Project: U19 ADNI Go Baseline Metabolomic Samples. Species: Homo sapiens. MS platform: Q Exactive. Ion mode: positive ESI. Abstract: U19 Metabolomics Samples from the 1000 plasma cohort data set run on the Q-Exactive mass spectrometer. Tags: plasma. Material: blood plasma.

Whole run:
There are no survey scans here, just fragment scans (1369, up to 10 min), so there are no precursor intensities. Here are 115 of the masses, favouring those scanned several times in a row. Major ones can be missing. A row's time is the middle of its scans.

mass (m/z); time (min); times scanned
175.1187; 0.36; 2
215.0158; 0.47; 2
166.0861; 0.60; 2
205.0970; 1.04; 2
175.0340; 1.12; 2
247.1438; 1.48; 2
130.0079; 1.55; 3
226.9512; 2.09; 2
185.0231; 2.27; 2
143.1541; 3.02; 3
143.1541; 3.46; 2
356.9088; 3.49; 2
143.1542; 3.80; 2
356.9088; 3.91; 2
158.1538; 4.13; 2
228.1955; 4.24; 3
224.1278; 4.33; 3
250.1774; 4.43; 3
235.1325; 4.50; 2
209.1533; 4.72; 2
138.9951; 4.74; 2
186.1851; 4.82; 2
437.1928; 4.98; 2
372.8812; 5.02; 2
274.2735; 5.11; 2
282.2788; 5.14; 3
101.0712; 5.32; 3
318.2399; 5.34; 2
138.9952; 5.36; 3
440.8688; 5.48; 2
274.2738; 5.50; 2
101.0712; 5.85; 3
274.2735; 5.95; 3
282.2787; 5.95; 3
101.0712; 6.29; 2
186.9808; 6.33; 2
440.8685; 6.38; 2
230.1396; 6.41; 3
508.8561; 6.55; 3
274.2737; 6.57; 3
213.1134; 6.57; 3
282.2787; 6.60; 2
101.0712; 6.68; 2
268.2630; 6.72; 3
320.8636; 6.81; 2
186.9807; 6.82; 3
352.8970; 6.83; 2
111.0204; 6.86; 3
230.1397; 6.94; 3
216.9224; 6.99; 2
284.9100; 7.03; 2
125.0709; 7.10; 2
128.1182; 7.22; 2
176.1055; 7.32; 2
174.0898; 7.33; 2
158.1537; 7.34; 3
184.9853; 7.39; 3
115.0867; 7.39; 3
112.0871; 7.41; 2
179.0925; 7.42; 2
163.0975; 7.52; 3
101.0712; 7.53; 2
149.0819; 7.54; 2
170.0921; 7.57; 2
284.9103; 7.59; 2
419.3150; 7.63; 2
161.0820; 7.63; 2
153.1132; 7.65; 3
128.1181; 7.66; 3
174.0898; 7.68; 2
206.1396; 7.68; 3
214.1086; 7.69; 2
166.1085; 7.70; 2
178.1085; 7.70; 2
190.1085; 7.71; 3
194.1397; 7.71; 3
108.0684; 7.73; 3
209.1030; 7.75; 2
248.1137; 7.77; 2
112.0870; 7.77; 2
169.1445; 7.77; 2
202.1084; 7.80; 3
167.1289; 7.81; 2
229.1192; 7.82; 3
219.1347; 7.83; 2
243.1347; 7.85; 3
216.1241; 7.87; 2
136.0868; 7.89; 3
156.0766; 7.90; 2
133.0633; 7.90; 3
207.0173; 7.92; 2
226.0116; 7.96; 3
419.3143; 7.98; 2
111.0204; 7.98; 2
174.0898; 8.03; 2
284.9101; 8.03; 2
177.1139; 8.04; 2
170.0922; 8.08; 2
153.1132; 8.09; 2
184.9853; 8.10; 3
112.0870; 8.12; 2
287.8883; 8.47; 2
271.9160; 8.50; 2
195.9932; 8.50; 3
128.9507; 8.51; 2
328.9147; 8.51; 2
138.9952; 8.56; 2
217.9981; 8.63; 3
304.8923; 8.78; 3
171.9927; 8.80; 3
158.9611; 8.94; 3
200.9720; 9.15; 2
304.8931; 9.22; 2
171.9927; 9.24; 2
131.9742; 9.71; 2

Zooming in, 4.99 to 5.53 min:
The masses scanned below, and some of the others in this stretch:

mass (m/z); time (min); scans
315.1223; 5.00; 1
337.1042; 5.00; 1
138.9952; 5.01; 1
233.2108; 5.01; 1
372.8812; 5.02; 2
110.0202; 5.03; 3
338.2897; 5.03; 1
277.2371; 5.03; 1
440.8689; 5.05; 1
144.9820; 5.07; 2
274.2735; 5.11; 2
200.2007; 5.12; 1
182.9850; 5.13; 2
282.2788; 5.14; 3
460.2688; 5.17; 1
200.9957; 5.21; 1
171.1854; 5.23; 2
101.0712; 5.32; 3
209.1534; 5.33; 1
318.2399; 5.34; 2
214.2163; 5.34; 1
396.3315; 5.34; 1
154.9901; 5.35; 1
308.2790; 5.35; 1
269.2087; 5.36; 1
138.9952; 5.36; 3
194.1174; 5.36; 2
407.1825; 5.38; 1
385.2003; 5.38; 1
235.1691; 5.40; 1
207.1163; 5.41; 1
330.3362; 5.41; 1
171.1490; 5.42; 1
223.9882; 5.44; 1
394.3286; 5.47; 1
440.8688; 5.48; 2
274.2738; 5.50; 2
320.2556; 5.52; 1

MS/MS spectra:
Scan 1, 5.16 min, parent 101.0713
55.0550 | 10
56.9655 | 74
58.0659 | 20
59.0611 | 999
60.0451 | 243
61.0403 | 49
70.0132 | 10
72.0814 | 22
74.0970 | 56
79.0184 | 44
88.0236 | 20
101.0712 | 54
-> C4H9N2O+; most likely C4H8N2O as [M+H]+. No structure assigned. Confidence 0.80.
Peak assignments:
101.0712 C4H9N2O+ precursor
60.0451 C2H6NO+ (loss of C2H3N)
59.0611 C2H7N2+ (loss of C2H2O)
Ranked candidates for C4H8N2O [M+H]+:
19% N-(1-aminoethenyl)acetamide, C=C(N)NC(C)=O
7% N-(methyliminomethyl)acetamide, CN=CNC(C)=O
74% not listed

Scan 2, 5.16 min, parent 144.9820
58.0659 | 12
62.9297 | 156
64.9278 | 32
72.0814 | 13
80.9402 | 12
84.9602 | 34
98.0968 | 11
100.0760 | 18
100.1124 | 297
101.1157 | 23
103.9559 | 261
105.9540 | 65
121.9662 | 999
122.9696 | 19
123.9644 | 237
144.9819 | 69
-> Likely inorganic or metal-containing ion. Confidence 0.80.

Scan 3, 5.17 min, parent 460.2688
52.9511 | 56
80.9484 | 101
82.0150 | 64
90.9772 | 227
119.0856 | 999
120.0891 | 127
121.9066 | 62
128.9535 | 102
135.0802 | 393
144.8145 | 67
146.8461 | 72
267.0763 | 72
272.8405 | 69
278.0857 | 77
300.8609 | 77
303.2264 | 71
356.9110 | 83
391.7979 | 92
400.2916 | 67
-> The ion is C26H38NO6+. This scan alone may not settle the call. Confidence 0.95.
Peak assignments:
135.0802 C9H11O+
119.0856 C9H11+

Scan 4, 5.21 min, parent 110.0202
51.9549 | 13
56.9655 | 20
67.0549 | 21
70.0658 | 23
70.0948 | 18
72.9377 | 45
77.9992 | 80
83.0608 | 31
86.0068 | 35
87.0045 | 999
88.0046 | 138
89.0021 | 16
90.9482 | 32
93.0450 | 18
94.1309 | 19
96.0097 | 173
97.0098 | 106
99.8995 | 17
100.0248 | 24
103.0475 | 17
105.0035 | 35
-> Likely inorganic or metal-containing ion. This scan alone may not settle the call. Confidence 0.89.

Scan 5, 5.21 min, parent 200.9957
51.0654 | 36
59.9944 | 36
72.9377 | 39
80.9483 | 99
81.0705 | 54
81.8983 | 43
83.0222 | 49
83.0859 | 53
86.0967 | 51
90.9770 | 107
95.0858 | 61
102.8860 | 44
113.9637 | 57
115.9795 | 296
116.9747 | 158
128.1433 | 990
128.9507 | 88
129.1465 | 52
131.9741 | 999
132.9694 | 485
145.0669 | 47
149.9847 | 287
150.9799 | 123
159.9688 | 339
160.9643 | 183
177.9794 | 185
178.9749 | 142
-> Likely inorganic or metal-containing ion. Confidence 0.80.

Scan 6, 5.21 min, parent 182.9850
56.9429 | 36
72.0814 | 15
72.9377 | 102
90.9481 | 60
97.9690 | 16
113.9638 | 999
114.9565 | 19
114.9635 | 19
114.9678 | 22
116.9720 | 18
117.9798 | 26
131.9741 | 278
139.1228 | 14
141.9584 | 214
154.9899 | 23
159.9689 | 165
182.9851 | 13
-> Likely inorganic or metal-containing ion. Confidence 0.80.

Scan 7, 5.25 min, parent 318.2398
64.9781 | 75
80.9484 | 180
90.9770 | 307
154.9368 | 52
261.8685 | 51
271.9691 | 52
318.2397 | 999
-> The ion is C18H33NNaO2+. Another ion of the same compound would help confirm this.

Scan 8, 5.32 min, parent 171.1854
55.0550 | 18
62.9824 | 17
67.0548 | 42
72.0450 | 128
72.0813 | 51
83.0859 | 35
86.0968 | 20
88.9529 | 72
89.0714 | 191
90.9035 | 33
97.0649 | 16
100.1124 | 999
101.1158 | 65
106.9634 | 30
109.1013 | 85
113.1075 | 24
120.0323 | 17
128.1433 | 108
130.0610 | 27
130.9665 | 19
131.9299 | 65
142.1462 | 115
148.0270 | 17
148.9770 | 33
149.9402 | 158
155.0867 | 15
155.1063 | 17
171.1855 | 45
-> C10H23N2+; most likely C10H22N2 as [M+H]+. No structure assigned. Confidence 0.88.
Peak assignments:
171.1855 C10H23N2+ precursor
128.1433 C8H18N+ (loss of C2H5N)
100.1124 C6H14N+ (loss of C4H9N)
72.0813 C4H10N+ (loss of C6H13N)
67.0548 C5H7+

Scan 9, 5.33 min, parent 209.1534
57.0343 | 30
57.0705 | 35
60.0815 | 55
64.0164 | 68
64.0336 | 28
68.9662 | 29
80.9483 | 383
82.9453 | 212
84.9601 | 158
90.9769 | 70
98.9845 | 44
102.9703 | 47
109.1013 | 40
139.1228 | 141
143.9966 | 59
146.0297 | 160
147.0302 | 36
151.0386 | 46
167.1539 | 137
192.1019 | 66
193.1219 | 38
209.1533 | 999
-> The ion is C13H21O2+. This scan alone may not settle the call. Some main peaks are unassigned, so the spectrum may be mixed.

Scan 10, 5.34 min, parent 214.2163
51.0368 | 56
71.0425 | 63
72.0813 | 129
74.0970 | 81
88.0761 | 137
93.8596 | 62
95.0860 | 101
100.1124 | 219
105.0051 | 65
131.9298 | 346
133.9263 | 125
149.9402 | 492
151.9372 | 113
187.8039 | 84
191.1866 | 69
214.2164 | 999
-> C13H28NO+; most likely C13H27NO as [M+H]+. No structure assigned.

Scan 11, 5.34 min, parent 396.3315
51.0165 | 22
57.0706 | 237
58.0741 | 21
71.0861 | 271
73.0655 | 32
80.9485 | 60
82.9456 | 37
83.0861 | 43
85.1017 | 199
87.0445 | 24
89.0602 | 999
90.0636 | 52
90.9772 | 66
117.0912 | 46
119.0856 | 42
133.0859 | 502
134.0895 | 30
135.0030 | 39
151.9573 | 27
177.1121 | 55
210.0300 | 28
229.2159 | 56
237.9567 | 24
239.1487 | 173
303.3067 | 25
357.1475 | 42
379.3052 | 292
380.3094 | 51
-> [M+NH4]+ of C20H42O6; a weak lead is 2-[2-[2-[2-(2-decoxyethoxy)ethoxy]ethoxy]ethoxy]ethanol, CCCCCCCCCCOCCOCCOCCOCCOCCO or something close to it. Confidence 0.52.
Peak assignments:
379.3052 C20H43O6+ (loss of NH3)
239.1487 C10H23O6+
177.1121 C8H17O4+
133.0859 C6H13O3+
119.0856 C9H11+
117.0912 C6H13O2+
89.0602 C4H9O2+
85.1017 C6H13+
83.0861 C6H11+
71.0861 C5H11+
57.0706 C4H9+

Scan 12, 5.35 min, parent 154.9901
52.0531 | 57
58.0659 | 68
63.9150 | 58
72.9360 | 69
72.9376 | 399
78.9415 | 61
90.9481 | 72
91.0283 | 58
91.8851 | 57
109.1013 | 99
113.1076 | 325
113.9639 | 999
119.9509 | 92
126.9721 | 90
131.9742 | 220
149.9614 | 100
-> Likely inorganic or metal-containing ion. Confidence 0.80.

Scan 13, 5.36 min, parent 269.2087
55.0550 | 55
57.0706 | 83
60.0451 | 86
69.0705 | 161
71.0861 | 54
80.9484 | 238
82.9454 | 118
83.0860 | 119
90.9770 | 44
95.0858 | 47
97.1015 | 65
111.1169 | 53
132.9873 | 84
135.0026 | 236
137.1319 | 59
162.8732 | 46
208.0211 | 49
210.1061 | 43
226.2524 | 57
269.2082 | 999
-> The ion is C14H30NaO3+. Another ion of the same compound would help confirm this.

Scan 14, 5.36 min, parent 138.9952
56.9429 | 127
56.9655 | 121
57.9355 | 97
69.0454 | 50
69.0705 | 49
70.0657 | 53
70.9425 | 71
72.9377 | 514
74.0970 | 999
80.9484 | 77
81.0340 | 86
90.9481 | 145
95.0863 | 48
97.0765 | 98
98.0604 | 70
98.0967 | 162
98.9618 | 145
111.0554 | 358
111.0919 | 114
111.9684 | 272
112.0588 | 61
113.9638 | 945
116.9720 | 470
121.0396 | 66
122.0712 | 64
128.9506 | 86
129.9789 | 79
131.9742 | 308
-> Likely inorganic or metal-containing ion. Confidence 0.80.

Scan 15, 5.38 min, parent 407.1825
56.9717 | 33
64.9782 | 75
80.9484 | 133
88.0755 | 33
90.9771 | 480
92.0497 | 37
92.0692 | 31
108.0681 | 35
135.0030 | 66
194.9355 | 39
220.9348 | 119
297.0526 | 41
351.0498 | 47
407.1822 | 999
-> Low-mass fragments fit 92.0497 C6H6N+, 88.0755 C4H10NO+.

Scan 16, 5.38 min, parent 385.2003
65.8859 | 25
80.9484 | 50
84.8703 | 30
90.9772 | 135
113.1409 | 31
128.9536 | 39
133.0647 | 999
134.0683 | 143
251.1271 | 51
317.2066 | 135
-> Tentative formulas, best first: C23H29O5+ 0.47.

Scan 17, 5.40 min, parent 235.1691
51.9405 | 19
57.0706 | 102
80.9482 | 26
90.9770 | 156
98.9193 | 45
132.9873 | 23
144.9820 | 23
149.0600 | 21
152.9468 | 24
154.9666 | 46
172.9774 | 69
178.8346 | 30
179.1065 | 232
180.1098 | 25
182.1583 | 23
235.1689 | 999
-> [M+H]+ of C15H22O2, probably 3,5-Ditert-butyl-4-hydroxybenzaldehyde, CC(C)(C)c1cc(C=O)cc(C(C)(C)C)c1O.

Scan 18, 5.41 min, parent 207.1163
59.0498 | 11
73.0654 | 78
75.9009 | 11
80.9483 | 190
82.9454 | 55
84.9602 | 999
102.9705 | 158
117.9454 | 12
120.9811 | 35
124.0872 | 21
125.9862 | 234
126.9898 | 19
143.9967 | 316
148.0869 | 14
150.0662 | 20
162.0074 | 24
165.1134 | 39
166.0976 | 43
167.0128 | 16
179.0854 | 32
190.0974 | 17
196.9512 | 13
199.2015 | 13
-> The ion is C16H15+. This scan alone may not settle the call. Some main peaks are unassigned, so the spectrum may be mixed.

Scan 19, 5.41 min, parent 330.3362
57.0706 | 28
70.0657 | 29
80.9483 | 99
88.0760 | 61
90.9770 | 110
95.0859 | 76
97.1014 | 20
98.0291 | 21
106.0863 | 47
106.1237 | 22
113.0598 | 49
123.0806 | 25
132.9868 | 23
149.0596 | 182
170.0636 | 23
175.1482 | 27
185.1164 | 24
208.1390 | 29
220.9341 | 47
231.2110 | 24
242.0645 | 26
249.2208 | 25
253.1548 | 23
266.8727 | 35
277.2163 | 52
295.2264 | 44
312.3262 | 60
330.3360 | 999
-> The ion is C20H44NO2+.

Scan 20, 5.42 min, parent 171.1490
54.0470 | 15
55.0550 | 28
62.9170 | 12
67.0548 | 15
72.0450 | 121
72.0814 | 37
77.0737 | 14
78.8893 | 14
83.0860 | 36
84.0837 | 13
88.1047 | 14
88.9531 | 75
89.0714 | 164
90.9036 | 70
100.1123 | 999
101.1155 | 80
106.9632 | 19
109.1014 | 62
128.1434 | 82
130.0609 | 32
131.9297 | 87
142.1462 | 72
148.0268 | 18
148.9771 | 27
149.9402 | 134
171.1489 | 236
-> C9H19N2O+; most likely C9H18N2O as [M+H]+. No structure assigned. Confidence 0.89.
Peak assignments:
171.1489 C9H19N2O+ precursor
128.1434 C8H18N+ (loss of HNCO)
109.1014 C8H13+ (loss of CH6N2O)
100.1123 C6H14N+ (loss of C3H5NO)
89.0714 C3H9N2O+ (loss of C6H10)
72.0450 C3H6NO+ (loss of C6H13N)
Ranked candidates for C9H18N2O [M+H]+:
21% 2-amino-N-cyclohexylpropanamide, CC(N)C(=O)NC1CCCCC1
79% not listed

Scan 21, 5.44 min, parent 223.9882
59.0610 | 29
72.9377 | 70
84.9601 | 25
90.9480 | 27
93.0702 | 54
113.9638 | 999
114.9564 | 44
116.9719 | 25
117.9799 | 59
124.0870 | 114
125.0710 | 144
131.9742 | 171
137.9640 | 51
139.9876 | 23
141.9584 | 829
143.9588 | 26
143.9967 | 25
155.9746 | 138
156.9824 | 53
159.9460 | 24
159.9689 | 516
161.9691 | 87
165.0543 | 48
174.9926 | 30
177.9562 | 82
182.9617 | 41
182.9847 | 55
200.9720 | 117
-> Likely inorganic or metal-containing ion. Confidence 0.80.

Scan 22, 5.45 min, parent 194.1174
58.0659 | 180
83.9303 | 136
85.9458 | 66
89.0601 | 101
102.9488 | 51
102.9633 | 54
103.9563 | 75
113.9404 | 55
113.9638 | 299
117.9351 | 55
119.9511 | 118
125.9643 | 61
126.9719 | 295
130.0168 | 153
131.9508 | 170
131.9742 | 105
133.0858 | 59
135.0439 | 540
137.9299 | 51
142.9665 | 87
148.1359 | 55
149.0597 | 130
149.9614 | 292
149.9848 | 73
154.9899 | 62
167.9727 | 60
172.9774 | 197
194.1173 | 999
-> The ion is C11H16NO2+. This scan alone may not settle the call.

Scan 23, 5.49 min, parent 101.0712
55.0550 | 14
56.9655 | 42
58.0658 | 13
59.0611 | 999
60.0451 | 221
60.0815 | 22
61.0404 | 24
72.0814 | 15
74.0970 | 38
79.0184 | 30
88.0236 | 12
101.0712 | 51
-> C4H9N2O+; most likely C4H8N2O as [M+H]+. No structure assigned. Confidence 0.80.
Peak assignments:
101.0712 C4H9N2O+ precursor
60.0451 C2H6NO+ (loss of C2H3N)
59.0611 C2H7N2+ (loss of C2H2O)
Ranked candidates for C4H8N2O [M+H]+:
19% N-(1-aminoethenyl)acetamide, C=C(N)NC(C)=O
7% N-(methyliminomethyl)acetamide, CN=CNC(C)=O
74% not listed

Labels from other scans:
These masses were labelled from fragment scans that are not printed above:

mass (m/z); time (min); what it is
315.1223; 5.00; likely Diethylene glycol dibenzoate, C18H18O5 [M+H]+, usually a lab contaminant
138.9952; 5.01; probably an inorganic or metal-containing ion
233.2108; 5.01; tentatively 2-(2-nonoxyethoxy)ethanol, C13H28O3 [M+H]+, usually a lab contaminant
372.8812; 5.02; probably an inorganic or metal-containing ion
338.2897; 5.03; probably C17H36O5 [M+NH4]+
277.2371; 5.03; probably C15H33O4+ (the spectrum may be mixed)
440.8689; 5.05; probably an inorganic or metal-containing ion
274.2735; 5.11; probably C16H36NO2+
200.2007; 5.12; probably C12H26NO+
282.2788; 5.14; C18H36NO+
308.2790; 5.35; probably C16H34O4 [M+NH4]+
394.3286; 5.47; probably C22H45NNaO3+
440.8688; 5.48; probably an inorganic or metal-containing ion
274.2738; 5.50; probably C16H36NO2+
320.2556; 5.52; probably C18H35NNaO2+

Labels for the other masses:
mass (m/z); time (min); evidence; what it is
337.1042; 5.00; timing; probably [M+Na]+ of the molecule that gives 315.1223 (likely Diethylene glycol dibenzoate), usually a lab contaminant
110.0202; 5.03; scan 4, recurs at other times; probably an inorganic or metal-containing ion (perhaps background, or a peak's tail)
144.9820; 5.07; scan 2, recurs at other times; probably an inorganic or metal-containing ion (perhaps background, or a peak's tail)
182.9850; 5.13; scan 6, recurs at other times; probably an inorganic or metal-containing ion (perhaps background, or a peak's tail)
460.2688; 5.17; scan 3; probably C26H38NO6+
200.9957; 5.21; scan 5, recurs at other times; probably an inorganic or metal-containing ion (perhaps background, or a peak's tail)
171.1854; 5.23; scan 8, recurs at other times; probably C10H22N2 [M+H]+ (perhaps background, or a peak's tail)
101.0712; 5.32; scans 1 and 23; probably C4H8N2O [M+H]+
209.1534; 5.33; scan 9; probably C13H21O2+ (the spectrum may be mixed)
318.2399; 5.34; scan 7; probably C18H33NNaO2+
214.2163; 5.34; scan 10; probably C13H27NO [M+H]+
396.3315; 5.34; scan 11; tentatively 2-[2-[2-[2-(2-decoxyethoxy)ethoxy]ethoxy]ethoxy]ethanol or an isomer, C20H42O6 [M+NH4]+, usually a lab contaminant
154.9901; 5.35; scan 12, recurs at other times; probably an inorganic or metal-containing ion (perhaps background, or a peak's tail)
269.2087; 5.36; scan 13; probably C14H30NaO3+
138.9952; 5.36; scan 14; probably an inorganic or metal-containing ion
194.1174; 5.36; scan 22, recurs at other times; probably C11H16NO2+ (perhaps background, or a peak's tail)
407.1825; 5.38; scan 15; unlabelled
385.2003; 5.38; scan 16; unlabelled
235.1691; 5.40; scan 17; likely 3,5-Ditert-butyl-4-hydroxybenzaldehyde, C15H22O2 [M+H]+, usually a lab contaminant
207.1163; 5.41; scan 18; probably C16H15+ (the spectrum may be mixed)
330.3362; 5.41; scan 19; probably C20H44NO2+
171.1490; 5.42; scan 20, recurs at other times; probably C9H18N2O [M+H]+ (perhaps background, or a peak's tail)
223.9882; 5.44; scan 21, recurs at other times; probably an inorganic or metal-containing ion (perhaps background, or a peak's tail)

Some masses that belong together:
- At 5.00 min, 2 masses probably come from one molecule, likely Diethylene glycol dibenzoate (C18H18O5), usually a lab contaminant: 315.1223 [M+H]+ and 337.1042 [M+Na]+.